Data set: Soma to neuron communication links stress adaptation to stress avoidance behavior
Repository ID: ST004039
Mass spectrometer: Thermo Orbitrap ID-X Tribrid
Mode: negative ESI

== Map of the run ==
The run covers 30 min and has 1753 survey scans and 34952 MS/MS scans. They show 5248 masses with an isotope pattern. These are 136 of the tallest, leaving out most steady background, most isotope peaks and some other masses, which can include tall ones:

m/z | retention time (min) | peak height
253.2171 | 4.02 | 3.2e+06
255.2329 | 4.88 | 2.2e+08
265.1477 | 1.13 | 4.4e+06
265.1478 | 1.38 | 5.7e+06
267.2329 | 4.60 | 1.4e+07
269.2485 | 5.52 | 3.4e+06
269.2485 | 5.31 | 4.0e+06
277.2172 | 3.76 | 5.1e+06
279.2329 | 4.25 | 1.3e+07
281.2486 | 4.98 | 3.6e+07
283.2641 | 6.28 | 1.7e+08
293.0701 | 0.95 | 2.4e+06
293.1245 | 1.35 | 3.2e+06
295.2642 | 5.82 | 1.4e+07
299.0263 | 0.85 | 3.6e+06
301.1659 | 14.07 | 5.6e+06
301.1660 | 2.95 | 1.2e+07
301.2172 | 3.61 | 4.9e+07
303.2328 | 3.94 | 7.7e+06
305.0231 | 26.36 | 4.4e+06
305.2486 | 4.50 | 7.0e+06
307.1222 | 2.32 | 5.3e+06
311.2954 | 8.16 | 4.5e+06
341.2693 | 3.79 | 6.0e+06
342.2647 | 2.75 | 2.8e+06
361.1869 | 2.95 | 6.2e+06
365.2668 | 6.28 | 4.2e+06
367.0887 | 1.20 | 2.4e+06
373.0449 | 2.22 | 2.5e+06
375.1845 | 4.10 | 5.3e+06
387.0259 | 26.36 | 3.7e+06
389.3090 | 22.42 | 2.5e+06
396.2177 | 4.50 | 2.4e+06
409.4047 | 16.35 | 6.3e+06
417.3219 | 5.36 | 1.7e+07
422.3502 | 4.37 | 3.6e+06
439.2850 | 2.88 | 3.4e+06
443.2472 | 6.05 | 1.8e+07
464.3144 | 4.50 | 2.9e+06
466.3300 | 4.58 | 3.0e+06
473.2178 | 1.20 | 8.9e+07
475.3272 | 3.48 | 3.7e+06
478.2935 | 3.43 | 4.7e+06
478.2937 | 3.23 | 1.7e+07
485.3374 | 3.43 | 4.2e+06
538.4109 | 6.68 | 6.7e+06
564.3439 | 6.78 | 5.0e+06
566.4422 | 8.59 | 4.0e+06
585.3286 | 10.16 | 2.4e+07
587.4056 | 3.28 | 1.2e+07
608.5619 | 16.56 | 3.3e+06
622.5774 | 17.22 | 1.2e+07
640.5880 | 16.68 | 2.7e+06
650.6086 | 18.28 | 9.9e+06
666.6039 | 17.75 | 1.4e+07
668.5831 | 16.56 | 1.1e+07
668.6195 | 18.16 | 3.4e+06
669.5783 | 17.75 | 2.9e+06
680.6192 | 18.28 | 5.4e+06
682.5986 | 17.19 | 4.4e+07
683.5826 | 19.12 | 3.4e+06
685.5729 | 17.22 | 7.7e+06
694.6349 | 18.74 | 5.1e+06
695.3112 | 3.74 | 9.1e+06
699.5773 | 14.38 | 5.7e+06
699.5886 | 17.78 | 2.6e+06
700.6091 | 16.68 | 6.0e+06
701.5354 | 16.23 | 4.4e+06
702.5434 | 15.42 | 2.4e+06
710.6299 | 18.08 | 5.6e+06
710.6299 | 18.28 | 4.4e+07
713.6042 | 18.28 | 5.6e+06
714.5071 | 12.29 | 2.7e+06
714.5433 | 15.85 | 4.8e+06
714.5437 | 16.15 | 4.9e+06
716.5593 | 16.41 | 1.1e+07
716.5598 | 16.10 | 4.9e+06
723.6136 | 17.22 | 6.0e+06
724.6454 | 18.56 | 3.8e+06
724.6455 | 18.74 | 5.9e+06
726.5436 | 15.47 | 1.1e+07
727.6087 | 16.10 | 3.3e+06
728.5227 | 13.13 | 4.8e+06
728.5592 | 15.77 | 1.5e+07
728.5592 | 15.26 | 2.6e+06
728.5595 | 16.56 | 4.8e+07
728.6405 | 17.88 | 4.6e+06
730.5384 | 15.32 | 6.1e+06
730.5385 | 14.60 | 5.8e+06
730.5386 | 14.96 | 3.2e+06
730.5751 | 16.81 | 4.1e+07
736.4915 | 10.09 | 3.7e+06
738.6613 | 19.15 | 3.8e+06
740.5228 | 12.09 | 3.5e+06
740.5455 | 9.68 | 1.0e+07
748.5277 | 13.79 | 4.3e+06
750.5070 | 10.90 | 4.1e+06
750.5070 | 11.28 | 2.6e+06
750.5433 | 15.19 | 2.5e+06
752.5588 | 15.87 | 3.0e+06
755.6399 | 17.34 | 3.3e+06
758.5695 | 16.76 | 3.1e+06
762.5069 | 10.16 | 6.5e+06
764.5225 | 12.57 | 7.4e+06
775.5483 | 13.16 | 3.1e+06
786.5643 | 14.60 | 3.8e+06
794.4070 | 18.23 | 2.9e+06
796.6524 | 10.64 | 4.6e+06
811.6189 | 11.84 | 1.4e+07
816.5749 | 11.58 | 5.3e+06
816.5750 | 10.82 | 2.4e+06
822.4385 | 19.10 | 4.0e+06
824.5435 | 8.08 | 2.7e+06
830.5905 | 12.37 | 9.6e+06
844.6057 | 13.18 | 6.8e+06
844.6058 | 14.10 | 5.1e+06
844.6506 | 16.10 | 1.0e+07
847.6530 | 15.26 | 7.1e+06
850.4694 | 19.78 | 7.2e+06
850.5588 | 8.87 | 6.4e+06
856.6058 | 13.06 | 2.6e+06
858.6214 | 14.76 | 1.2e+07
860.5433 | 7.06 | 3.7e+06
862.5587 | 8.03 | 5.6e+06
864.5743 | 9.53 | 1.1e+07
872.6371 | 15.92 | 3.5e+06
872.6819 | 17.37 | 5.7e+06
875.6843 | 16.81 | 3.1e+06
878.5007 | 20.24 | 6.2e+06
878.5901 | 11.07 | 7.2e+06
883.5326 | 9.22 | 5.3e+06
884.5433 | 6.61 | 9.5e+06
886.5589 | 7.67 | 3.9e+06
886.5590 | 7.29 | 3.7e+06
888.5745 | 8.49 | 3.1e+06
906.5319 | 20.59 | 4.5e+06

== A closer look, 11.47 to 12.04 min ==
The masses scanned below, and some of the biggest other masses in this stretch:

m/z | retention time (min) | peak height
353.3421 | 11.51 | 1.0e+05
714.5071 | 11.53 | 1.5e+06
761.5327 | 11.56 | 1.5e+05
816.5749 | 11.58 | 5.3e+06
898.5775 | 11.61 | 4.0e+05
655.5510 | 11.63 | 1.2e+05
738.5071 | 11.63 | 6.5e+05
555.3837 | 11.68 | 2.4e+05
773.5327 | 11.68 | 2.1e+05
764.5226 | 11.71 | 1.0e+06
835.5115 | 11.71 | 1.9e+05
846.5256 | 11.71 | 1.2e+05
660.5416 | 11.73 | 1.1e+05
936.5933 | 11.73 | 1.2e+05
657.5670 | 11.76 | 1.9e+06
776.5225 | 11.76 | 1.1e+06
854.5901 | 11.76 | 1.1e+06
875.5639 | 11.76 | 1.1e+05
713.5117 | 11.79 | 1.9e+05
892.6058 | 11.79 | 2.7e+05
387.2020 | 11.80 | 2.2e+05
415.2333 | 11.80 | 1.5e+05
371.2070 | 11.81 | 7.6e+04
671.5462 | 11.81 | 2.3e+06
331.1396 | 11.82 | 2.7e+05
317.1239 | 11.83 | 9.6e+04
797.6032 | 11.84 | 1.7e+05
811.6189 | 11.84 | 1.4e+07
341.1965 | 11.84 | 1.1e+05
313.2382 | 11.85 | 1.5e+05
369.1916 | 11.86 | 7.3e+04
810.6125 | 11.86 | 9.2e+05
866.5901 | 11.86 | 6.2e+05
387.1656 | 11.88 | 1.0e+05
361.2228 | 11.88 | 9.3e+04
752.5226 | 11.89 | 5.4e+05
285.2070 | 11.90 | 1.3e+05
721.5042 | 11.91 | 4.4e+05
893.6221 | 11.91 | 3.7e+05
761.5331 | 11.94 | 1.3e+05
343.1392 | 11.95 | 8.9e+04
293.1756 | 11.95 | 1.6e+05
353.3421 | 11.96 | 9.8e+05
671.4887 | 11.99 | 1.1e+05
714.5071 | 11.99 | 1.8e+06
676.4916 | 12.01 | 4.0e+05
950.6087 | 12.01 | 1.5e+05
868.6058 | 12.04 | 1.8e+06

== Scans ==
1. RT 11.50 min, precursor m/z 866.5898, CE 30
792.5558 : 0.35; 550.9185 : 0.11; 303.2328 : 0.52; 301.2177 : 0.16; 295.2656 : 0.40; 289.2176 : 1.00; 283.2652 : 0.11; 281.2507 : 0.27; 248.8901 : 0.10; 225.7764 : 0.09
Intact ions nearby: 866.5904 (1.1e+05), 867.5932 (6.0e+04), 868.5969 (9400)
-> Fragments are those of a phosphatidylcholine. Mass fits PC 19:1_19:4, C46H82NO8P, as [M+CH3COO]-. Double-bond positions are not determined.
Peak assignments:
283.2652 C18H35O2-
289.2176 C19H29O2-
301.2177 C20H29O2-
303.2328 C20H31O2-
792.5558 C45H79NO8P- loss of C3H6O2

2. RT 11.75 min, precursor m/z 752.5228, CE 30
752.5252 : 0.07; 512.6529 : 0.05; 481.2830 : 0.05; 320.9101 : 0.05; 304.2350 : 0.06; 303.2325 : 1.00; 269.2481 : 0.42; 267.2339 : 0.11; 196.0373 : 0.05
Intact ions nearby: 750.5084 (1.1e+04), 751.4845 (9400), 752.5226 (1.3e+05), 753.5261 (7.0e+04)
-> [M-H]- of PE 17:0_20:4, C42H76NO8P (rule-based lipid annotation).
Peak assignments:
196.0373 C5H11NO5P-
267.2339 C17H31O2-
269.2481 C17H33O2-
303.2325 C20H31O2-
752.5252 C42H75NO8P- (precursor)

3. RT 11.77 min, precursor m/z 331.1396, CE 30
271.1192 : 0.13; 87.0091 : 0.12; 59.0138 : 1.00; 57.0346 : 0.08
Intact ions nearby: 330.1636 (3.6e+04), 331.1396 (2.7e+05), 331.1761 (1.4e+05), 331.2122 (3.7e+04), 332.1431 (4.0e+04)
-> Composition C15H23O8-; not identified further. (p = 0.99).
Peak assignments:
57.0346 C3H5O-
59.0138 C2H3O2-
87.0091 C3H3O3-
271.1192 C13H19O6- loss of C2H4O2

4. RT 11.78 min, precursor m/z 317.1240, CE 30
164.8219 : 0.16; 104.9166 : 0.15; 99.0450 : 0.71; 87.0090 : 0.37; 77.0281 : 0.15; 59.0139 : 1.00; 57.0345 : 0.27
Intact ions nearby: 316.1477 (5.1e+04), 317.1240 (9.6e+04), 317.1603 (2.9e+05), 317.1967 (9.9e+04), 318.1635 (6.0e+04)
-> Composition C14H21O8-; not identified further. (p = 0.95).
Peak assignments:
57.0345 C3H5O-
59.0139 C2H3O2-
87.0090 C3H3O3-
99.0450 C5H7O2-

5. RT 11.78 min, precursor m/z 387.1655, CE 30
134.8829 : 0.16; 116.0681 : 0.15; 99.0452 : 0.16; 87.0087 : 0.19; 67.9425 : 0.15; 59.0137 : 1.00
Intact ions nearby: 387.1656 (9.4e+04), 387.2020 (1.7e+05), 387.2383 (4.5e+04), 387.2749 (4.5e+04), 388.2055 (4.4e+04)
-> Composition C18H27O9-; not identified further. (p = 0.98).
Peak assignments:
59.0137 C2H3O2-
87.0087 C3H3O3-
99.0452 C5H7O2-

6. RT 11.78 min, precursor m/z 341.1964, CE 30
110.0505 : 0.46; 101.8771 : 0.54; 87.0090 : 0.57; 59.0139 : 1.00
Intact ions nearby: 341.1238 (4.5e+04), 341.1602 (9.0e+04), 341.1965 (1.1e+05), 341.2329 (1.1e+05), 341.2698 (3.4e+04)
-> Composition C18H29O6-; not identified further. (p = 0.94).
Peak assignments:
59.0139 C2H3O2-
87.0090 C3H3O3-

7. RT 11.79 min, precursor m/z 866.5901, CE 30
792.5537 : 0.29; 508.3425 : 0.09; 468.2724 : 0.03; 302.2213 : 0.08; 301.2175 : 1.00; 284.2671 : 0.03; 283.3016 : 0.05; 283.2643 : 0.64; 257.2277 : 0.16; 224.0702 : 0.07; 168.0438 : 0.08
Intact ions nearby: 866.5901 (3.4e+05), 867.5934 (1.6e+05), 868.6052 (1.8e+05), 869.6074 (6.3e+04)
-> PC 18:0_20:5, C46H82NO8P, [M+CH3COO]-; phosphatidylcholine by its class-specific fragments.
Peak assignments:
168.0438 C4H11NO4P-
224.0702 C7H15NO5P-
257.2277 C19H29-
283.2643 C18H35O2-
301.2175 C20H29O2-
792.5537 C45H79NO8P- loss of C3H6O2

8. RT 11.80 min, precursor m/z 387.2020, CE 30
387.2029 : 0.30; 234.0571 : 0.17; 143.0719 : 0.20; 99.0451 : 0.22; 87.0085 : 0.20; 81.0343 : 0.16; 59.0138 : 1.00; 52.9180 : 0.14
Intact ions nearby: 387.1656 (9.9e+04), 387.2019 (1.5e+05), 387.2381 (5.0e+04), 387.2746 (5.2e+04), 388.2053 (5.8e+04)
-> Composition C19H31O8-; not identified further. (p = 0.99).
Peak assignments:
59.0138 C2H3O2-
81.0343 C5H5O-
87.0085 C3H3O3-
99.0451 C5H7O2-
143.0719 C7H11O3-
387.2029 C19H31O8- (precursor)

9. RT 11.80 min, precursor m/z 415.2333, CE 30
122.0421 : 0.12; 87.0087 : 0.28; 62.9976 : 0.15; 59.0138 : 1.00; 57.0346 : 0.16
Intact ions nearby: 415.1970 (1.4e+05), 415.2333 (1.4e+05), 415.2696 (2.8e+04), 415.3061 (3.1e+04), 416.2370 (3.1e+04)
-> Composition C21H35O8-; not identified further. (p = 0.99).
Peak assignments:
57.0346 C3H5O-
59.0138 C2H3O2-
87.0087 C3H3O3-

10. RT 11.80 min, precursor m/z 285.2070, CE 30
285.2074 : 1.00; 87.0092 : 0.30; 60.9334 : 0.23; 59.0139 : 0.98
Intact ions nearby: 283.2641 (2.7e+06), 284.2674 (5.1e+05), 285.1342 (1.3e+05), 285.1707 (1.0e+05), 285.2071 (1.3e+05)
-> Composition C16H29O4-; not identified further. (p = 0.96).
Peak assignments:
59.0139 C2H3O2-
87.0092 C3H3O3-
285.2074 C16H29O4- (precursor)

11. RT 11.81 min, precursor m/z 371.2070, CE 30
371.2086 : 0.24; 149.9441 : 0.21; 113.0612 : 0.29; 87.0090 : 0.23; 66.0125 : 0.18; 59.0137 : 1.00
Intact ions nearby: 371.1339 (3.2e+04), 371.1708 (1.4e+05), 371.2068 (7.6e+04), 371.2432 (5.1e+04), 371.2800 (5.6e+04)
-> Composition C19H31O7-; not identified further. (p = 0.97).
Peak assignments:
59.0137 C2H3O2-
87.0090 C3H3O3-
113.0612 C6H9O2-
371.2086 C19H31O7- (precursor)

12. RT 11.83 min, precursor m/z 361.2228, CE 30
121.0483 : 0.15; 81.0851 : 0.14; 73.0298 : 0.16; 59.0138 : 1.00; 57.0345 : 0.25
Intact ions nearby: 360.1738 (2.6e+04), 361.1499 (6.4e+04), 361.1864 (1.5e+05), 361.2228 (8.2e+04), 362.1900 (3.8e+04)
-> Composition C18H33O7-; not identified further. (p = 0.95).
Peak assignments:
57.0345 C3H5O-
59.0138 C2H3O2-
73.0298 C3H5O2-

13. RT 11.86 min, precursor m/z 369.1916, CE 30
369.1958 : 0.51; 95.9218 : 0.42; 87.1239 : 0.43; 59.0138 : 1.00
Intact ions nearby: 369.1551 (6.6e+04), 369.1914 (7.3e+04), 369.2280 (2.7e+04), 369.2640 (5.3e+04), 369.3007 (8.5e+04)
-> Composition C19H29O7-; not identified further. Another ion of the same compound would help confirm this. (p = 0.92).
Peak assignments:
59.0138 C2H3O2-
369.1958 C19H29O7- (precursor)

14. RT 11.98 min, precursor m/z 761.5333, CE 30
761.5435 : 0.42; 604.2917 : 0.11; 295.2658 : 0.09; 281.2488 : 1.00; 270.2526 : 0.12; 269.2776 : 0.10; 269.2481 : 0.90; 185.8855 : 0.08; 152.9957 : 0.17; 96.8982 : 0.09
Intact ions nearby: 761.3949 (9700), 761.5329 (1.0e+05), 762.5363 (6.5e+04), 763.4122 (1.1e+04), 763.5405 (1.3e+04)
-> Fragments are those of a phosphatidylglycerol (or its isomer BMP). Mass fits PG 17:0_18:1, C41H79O10P, as [M-H]-. Chain lengths come from the fragments; sn-positions and double-bond positions are open.
Peak assignments:
152.9957 C3H6O5P-
269.2481 C17H33O2-
281.2488 C18H33O2-

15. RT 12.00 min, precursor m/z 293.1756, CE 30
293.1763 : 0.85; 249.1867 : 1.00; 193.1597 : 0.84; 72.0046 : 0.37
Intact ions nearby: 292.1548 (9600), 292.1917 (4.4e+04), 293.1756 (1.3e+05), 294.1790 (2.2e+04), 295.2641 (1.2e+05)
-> Ion C17H25O4-, likely [M-H]- of C17H26O4; structure open. (p = 0.80).
Possible structures for C17H26O4 [M-H]- (probability):
CC(C(=O)O)C(=O)OC1(C(C)C)C2CC3CC(C2)CC1C3 (17%)
CC(C(=O)O)C(=O)OC(C)(C)C1CC2CC1C1CCCC21 (3%)
none of these (80%)
Peak assignments:
193.1597 C13H21O-
249.1867 C16H25O2- loss of CO2
293.1763 C17H25O4- (precursor)

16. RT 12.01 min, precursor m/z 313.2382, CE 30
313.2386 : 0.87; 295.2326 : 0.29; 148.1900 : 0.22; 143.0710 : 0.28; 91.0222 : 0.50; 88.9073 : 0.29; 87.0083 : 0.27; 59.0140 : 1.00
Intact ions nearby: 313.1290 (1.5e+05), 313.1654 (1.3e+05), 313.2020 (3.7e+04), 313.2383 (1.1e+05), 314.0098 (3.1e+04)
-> Composition C18H33O4-; not identified further. This scan alone may not settle the call. (p = 0.90) The spectrum may be mixed.
Peak assignments:
59.0140 C2H3O2-
87.0083 C3H3O3-
143.0710 C7H11O3-
313.2386 C18H33O4- (precursor)

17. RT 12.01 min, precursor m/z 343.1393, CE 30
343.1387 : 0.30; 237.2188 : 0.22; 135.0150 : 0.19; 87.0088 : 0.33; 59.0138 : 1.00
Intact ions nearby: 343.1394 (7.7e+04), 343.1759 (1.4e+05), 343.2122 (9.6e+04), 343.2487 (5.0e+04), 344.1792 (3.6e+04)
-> Composition C16H23O8-; not identified further. This scan alone may not settle the call. (p = 0.96) The spectrum may be mixed.
Peak assignments:
59.0138 C2H3O2-
87.0088 C3H3O3-
343.1387 C16H23O8- (precursor)

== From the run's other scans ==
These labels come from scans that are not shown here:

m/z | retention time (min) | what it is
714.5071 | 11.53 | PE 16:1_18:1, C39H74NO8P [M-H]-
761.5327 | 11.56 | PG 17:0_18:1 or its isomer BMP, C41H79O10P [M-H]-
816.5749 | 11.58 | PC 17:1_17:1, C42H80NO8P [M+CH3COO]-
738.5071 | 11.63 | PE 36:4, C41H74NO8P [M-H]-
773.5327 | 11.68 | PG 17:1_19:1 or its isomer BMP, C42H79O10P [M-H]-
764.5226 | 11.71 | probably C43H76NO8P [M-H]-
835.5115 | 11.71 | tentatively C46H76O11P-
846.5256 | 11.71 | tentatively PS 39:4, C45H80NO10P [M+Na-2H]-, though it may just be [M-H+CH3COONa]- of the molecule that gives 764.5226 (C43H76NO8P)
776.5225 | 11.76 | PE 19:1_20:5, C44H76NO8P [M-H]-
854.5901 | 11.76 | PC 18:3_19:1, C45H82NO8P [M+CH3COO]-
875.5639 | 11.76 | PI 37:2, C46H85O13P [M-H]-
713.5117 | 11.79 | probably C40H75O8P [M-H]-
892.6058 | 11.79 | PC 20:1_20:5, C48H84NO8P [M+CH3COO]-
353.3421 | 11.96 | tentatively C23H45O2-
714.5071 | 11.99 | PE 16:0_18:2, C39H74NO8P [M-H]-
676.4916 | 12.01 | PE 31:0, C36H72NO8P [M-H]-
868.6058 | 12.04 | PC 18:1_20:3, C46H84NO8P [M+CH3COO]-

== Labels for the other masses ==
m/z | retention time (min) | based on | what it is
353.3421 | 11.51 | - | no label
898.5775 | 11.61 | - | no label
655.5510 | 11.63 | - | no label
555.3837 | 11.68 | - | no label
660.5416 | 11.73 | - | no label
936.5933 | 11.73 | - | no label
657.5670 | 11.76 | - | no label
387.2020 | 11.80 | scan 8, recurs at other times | C19H31O8- (perhaps background, or a peak's tail)
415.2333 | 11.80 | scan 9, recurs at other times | C21H35O8- (perhaps background, or a peak's tail)
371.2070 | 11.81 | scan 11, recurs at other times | C19H31O7- (perhaps background, or a peak's tail)
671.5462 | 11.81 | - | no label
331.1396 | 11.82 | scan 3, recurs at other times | C15H23O8- (perhaps background, or a peak's tail)
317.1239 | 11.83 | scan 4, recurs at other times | C14H21O8- (perhaps background, or a peak's tail)
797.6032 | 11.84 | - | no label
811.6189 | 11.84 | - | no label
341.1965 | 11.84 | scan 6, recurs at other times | C18H29O6- (perhaps background, or a peak's tail)
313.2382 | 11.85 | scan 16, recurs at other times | probably C18H33O4- (the spectrum may be mixed) (perhaps background, or a peak's tail)
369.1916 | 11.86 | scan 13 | probably C19H29O7-
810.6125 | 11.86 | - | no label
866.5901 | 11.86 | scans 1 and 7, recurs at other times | PC 19:1_19:4, C46H82NO8P [M+CH3COO]- (perhaps background, or a peak's tail)
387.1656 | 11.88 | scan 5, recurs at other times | C18H27O9- (perhaps background, or a peak's tail)
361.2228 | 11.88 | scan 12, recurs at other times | C18H33O7- (perhaps background, or a peak's tail)
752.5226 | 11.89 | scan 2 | PE 17:0_20:4, C42H76NO8P [M-H]-
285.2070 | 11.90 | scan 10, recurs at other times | C16H29O4- (perhaps background, or a peak's tail)
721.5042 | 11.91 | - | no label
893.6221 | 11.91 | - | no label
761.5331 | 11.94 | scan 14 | PG 17:0_18:1 or its isomer BMP, C41H79O10P [M-H]-
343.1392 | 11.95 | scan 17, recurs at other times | probably C16H23O8- (the spectrum may be mixed) (perhaps background, or a peak's tail)
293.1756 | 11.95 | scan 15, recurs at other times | probably C17H26O4 [M-H]- (perhaps background, or a peak's tail)
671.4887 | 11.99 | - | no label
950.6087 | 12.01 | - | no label